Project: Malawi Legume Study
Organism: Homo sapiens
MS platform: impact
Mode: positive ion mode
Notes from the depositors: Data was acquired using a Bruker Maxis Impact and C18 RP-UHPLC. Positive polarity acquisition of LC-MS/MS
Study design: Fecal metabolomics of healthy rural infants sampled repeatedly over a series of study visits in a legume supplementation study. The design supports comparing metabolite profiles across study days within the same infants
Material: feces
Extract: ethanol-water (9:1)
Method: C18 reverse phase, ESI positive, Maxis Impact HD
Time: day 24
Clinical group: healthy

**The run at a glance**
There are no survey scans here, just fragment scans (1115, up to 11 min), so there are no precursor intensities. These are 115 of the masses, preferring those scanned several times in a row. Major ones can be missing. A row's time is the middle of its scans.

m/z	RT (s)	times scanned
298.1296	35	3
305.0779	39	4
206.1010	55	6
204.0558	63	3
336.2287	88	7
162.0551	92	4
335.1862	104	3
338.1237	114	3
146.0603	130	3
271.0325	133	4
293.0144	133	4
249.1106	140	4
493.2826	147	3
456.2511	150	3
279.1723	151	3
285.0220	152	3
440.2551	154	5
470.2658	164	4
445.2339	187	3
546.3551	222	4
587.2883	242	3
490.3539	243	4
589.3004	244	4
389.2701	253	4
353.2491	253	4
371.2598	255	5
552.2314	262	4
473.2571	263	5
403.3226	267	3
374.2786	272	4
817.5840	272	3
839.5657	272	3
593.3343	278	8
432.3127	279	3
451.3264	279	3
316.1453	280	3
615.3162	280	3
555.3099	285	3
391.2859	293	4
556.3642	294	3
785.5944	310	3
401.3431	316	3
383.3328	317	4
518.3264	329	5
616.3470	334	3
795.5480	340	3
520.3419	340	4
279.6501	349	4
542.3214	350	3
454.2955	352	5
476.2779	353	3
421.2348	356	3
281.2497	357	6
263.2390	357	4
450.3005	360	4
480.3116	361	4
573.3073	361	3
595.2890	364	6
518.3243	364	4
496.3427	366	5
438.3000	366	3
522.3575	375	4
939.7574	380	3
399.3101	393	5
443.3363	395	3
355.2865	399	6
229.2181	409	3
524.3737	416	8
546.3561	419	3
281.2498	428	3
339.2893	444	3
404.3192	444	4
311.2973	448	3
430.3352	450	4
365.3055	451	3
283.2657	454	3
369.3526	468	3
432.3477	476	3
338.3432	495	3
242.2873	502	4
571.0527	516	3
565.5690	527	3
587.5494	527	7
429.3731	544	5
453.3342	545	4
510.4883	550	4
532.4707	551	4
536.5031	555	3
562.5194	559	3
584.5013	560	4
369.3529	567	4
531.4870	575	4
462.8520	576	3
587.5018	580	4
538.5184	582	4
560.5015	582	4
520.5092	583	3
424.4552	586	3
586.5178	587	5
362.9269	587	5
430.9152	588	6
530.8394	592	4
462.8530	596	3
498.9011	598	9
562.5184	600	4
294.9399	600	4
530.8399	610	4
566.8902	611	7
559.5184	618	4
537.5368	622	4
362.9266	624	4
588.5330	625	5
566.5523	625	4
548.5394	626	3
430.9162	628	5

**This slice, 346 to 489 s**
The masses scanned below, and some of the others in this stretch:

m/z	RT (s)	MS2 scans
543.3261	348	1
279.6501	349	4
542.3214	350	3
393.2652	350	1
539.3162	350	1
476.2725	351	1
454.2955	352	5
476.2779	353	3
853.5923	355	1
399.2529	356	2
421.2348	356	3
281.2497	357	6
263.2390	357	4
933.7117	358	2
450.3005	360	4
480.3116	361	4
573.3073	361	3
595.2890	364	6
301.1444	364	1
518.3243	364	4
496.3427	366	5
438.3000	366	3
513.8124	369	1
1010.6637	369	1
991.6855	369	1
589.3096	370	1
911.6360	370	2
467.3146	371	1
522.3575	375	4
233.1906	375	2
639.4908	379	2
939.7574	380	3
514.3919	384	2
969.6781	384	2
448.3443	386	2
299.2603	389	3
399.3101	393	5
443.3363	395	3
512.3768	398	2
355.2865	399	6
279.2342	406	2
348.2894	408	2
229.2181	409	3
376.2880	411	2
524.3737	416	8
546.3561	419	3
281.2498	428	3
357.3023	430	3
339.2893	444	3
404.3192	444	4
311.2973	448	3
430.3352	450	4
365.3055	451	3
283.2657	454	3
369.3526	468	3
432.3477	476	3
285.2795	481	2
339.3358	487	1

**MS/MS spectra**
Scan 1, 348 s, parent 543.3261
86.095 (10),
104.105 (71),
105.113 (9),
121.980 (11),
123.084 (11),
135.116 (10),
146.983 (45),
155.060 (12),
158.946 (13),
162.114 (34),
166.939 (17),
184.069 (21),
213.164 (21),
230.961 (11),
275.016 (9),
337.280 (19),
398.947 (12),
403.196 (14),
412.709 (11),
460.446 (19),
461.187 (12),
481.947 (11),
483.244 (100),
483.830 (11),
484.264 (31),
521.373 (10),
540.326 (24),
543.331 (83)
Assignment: Tentative composition C26H50NNaO7P+. What was isolated is the M+1 isotope of that ion.

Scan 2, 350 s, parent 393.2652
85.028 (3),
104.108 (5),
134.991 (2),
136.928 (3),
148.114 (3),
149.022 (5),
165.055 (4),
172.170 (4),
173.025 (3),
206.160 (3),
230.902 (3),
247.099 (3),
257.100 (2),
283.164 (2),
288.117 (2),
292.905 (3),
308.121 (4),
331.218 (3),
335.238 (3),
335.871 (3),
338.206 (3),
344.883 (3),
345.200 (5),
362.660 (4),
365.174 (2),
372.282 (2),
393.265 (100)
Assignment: Tentative composition C23H37O5+. This ion alone may not settle the call.

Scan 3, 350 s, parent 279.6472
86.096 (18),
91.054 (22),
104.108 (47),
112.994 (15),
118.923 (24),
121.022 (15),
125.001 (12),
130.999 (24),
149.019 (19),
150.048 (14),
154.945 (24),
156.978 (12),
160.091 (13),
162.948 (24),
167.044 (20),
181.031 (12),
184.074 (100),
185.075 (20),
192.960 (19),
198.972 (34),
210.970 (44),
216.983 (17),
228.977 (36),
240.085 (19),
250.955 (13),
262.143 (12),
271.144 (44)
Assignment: Formula: undetermined. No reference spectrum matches.

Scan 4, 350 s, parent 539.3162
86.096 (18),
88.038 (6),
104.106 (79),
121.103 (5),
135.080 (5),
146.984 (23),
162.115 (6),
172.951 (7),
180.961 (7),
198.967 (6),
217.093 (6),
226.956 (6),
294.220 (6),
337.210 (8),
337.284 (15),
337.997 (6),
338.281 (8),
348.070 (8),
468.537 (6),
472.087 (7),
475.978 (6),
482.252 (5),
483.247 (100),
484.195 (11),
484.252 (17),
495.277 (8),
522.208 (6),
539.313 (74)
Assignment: Low-mass fragments fit 104.106 C5H14NO+, 88.038 C3H6NO2+, 86.096 C5H12N+. Formula: undetermined. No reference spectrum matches.

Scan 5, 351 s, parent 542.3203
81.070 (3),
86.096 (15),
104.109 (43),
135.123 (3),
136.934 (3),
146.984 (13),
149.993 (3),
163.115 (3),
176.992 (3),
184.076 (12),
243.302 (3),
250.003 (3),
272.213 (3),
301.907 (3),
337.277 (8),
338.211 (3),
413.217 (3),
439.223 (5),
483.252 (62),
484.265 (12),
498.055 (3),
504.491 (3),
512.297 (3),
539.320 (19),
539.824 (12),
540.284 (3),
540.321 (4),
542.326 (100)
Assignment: Tentatively the lipid LPC 18:2 (C26H50NO7P, [M+Na]+). This scan alone may not settle the call. (p = 0.61)

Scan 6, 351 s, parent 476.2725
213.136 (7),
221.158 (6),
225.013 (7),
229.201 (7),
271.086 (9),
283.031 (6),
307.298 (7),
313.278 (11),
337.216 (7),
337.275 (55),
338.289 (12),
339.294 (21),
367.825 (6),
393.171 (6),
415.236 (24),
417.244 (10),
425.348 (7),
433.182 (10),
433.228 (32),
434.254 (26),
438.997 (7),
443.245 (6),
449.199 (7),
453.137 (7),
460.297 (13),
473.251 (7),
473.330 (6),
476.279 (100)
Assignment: The ion is C21H44NNaO7P+. This scan alone may not settle the call.

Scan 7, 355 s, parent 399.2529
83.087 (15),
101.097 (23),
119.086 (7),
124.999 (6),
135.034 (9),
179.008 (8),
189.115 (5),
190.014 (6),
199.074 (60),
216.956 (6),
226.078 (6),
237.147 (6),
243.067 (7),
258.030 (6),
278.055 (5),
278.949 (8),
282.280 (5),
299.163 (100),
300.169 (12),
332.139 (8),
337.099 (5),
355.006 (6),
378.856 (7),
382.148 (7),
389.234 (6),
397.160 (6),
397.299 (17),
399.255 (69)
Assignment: Tentatively Tri(butoxyethyl)phosphate, CCCCOCCOP(=O)(OCCOCCCC)OCCOCCCC (C18H39O7P, [M+H]+). (p = 0.58).
Chance of each structure for C18H39O7P [M+H]+:
- Tri(butoxyethyl)phosphate, CCCCOCCOP(=O)(OCCOCCCC)OCCOCCCC 70%
- tris[1-(2-methylpropoxy)ethyl] phosphate, CC(C)COC(C)OP(=O)(OC(C)OCC(C)C)OC(C)OCC(C)C 7%
- something else 23%

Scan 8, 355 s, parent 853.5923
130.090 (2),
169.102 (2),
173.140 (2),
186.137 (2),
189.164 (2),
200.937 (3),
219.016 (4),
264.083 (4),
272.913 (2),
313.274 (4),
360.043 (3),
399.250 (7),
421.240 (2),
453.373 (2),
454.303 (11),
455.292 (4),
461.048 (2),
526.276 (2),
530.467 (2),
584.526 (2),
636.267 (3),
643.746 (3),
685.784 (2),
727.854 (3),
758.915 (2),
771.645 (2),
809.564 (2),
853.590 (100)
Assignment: Tentative composition C42H86NaO15+. This ion alone may not settle the call.

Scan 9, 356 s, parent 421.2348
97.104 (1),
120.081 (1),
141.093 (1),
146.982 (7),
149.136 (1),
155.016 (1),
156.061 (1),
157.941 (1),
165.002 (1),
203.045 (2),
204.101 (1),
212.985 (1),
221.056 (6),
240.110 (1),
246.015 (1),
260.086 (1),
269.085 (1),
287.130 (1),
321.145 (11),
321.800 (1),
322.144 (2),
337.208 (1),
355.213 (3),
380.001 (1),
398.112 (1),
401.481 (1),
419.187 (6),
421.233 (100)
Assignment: Comes out with scan 7, and together they fit one molecule, C18H39O7P, as [M+H]+ there and [M+Na]+ here. Tentatively Tri(butoxyethyl)phosphate, CCCCOCCOP(=O)(OCCOCCCC)OCCOCCCC (C18H39O7P, [M+Na]+). (p = 0.58).
Chance of each structure for C18H39O7P [M+Na]+:
- Tri(butoxyethyl)phosphate, CCCCOCCOP(=O)(OCCOCCCC)OCCOCCCC 63%
- something else 37%

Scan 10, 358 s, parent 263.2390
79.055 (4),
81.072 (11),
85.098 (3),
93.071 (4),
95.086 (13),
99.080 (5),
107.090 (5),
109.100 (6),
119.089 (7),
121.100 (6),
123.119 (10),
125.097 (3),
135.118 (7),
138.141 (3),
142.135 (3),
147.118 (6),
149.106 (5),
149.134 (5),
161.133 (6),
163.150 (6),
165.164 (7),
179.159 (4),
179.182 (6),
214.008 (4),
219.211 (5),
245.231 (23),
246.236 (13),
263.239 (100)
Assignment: The ion is C18H31O+. This scan alone may not settle the call.

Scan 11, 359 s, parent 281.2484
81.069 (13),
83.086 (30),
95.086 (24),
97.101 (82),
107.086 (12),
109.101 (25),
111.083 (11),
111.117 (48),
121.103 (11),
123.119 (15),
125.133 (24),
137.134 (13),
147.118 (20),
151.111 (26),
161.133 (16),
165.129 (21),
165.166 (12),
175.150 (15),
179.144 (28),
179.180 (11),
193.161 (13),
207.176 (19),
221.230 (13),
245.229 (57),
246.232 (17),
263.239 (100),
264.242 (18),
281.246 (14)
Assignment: Ion C18H33O2+, likely [M+H]+ of C18H32O2; structure open. (p = 0.83)

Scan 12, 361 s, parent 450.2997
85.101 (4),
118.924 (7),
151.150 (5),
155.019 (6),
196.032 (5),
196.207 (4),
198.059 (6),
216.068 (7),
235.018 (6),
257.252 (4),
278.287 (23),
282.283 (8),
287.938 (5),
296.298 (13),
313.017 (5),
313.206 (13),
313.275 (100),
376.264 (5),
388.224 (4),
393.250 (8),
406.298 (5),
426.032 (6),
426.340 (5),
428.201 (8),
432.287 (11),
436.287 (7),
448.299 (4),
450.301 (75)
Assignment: Mass differences fit H2O to 432.287. Tentatively the lipid LPE O-17:2 (C22H44NO6P, [M+H]+). This scan alone may not settle the call. (p = 0.60)

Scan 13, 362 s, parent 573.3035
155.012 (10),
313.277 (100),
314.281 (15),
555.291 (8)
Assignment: The ion is C25H50O12P+. Much of the strong signal is not assigned to this ion.

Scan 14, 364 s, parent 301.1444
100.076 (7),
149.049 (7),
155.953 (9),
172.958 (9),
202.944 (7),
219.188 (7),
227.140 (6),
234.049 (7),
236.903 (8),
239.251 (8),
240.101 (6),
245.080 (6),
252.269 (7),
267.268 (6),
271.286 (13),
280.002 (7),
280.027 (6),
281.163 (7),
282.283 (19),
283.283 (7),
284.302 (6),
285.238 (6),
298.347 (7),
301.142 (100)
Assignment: Mass differences fit C4H8 to 245.080. Tentative composition C16H22NaO4+. This scan alone may not settle the call.

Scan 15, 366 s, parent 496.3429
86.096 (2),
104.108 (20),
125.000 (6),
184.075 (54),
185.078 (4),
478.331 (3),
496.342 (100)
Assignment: [M+H]+ of LPC 16:0, C24H50NO7P (rule-based lipid annotation).

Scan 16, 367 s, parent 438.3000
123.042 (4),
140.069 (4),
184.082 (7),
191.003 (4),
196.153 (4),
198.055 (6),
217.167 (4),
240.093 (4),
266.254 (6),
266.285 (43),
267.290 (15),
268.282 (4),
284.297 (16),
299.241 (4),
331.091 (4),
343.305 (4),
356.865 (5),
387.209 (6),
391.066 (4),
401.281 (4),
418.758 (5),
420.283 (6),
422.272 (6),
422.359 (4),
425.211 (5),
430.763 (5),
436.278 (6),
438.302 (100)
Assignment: Tentative composition C23H45KNO4+. This ion alone may not settle the call. (p = 0.70)

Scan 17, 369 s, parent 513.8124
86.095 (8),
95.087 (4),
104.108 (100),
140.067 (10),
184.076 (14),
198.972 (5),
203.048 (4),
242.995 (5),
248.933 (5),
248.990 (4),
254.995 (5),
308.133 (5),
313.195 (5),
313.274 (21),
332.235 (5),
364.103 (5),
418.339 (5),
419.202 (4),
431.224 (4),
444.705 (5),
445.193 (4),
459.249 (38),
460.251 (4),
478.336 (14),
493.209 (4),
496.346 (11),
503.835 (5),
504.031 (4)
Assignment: Low-mass fragments fit 104.108 C5H14NO+, 86.095 C5H12N+. Formula: undetermined. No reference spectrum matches.

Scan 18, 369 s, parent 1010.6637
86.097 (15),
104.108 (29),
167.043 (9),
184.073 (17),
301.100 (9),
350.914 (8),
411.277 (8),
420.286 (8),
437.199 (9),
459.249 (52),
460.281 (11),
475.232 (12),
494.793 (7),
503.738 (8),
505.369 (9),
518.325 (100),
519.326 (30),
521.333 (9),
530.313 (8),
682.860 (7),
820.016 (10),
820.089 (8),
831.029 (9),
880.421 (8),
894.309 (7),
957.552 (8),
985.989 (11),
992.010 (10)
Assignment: Low-mass fragments fit 104.108 C5H14NO+, 86.097 C5H12N+. Formula: undetermined. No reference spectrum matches.

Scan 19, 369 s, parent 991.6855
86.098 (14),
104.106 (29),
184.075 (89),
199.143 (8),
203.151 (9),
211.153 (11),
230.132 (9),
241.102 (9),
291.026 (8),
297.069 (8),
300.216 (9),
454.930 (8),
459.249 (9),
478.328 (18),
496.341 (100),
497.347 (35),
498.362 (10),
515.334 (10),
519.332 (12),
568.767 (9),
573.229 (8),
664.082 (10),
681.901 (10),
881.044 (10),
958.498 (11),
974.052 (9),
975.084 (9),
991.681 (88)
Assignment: Appears at about the same time as scan 15, and the two masses fit one molecule, C24H50NO7P, as [M+H]+ there and [2M+H]+ here. So this ion is probably C48H101N2O14P2+.

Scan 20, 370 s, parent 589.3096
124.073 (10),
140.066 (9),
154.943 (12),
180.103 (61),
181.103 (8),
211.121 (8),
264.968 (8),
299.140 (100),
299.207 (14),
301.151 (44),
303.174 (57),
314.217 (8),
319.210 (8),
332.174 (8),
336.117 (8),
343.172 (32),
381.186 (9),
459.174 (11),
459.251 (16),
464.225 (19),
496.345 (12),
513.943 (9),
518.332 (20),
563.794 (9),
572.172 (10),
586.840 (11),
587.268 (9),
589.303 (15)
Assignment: Ion C33H41N4O6+, likely [M+H]+ of C33H40N4O6; structure open. This scan alone may not settle the call. (p = 0.86).
Chance of each structure for C33H40N4O6 [M+H]+:
- C=CC1=C(C)C(Cc2[nH]c(Cc3[nH]c(CC4NC(=O)C(C)=C4C=C)c(C)c3CCC(=O)O)c(CCC(=O)O)c2C)NC1=O 17%
- something else 83%

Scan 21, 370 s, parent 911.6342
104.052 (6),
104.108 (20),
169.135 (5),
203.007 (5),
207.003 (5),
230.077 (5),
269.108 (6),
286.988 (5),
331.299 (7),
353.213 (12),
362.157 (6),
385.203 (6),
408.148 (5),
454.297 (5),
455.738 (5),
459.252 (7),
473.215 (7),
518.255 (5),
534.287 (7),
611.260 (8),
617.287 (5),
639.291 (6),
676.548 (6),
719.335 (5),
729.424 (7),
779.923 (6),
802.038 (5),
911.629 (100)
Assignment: Tentative composition C45H92NaO16+. This ion alone may not settle the call.

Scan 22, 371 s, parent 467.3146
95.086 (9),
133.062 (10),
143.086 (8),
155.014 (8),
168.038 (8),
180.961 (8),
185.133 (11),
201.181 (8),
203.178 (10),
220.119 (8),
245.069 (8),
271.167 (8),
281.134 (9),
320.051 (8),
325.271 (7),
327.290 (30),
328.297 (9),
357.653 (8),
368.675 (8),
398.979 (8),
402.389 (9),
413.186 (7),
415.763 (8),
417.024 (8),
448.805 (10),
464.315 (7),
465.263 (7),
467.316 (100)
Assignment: Low-mass fragments fit 143.086 C11H11+, 95.086 C7H11+. Formula: undetermined. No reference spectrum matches.

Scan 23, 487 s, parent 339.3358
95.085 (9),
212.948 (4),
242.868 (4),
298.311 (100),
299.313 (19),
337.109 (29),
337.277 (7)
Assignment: Tentative formulas, best first: C21H43N2O+ 0.15. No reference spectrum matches.

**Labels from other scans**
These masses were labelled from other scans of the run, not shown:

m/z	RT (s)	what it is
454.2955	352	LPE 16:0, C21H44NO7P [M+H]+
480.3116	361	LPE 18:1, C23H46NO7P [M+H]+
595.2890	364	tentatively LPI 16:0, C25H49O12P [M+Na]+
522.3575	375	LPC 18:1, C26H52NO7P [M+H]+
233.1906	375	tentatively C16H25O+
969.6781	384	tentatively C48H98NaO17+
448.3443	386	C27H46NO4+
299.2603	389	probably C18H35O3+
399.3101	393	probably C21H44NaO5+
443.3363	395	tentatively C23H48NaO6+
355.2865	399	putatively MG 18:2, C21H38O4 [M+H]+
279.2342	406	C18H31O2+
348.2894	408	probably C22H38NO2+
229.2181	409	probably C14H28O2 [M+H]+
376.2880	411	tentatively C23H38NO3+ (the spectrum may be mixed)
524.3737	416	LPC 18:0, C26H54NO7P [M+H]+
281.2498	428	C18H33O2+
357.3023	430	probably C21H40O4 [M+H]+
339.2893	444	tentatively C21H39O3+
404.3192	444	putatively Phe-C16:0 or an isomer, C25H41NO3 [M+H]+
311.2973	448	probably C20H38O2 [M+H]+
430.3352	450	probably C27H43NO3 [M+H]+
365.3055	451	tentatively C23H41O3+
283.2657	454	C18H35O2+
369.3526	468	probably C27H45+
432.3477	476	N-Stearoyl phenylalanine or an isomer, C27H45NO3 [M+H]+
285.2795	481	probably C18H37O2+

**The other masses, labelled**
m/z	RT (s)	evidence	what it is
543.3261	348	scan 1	perhaps an isotope peak of C26H50NNaO7P+
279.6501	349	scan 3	unassigned
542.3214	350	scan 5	tentatively LPC 18:2, C26H50NO7P [M+Na]+
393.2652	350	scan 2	tentatively C23H37O5+
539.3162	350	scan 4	unassigned
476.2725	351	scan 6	probably C21H44NNaO7P+
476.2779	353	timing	probably [M+Na]+ of the molecule that gives 454.2955 (LPE 16:0)
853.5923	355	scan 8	tentatively C42H86NaO15+
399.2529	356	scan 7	tentatively Tri(butoxyethyl)phosphate, C18H39O7P [M+H]+, usually a lab contaminant
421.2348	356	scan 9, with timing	probably [M+Na]+ of the molecule that gives 399.2529 (tentatively Tri(butoxyethyl)phosphate), usually a lab contaminant
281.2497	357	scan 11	probably C18H32O2 [M+H]+
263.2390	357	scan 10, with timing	probably [M+H-H2O]+ of the molecule that gives 281.2497 (C18H32O2)
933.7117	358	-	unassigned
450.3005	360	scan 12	tentatively LPE O-17:2, C22H44NO6P [M+H]+
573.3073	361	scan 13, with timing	probably [M+H]+ of the molecule that gives 595.2890 (tentatively LPI 16:0)
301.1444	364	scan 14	tentatively C16H22NaO4+
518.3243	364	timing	probably [M+Na]+ of the molecule that gives 496.3427 (LPC 16:0)
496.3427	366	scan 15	LPC 16:0, C24H50NO7P [M+H]+
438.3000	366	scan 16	tentatively C23H45KNO4+
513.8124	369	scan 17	unassigned
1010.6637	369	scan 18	unassigned
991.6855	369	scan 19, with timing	probably [2M+H]+ of the molecule that gives 496.3427 (LPC 16:0)
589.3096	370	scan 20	probably C33H40N4O6 [M+H]+
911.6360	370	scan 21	tentatively C45H92NaO16+
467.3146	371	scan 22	unassigned
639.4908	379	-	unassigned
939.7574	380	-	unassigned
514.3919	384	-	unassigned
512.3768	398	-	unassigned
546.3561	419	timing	probably [M+Na]+ of the molecule that gives 524.3737 (LPC 18:0)
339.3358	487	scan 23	unassigned

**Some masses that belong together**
- At 352 s, 2 masses probably come from one molecule, LPE 16:0 (C21H44NO7P): 454.2955 [M+H]+ and 476.2779 [M+Na]+.
- At 356 s, 2 masses probably come from one molecule, tentatively Tri(butoxyethyl)phosphate (C18H39O7P), usually a lab contaminant: 399.2529 [M+H]+ and 421.2348 [M+Na]+.
- At 357 s, 2 masses probably come from one molecule, C18H32O2: 281.2497 [M+H]+ and 263.2390 [M+H-H2O]+.
- At 364 s, 2 masses probably come from one molecule, tentatively LPI 16:0 (C25H49O12P): 595.2890 [M+Na]+ and 573.3073 [M+H]+.
- At 366 s, 3 masses probably come from one molecule, LPC 16:0 (C24H50NO7P): 496.3427 [M+H]+, 518.3243 [M+Na]+ and 991.6855 [2M+H]+.
- At 416 s, 2 masses probably come from one molecule, LPC 18:0 (C26H54NO7P): 524.3737 [M+H]+ and 546.3561 [M+Na]+.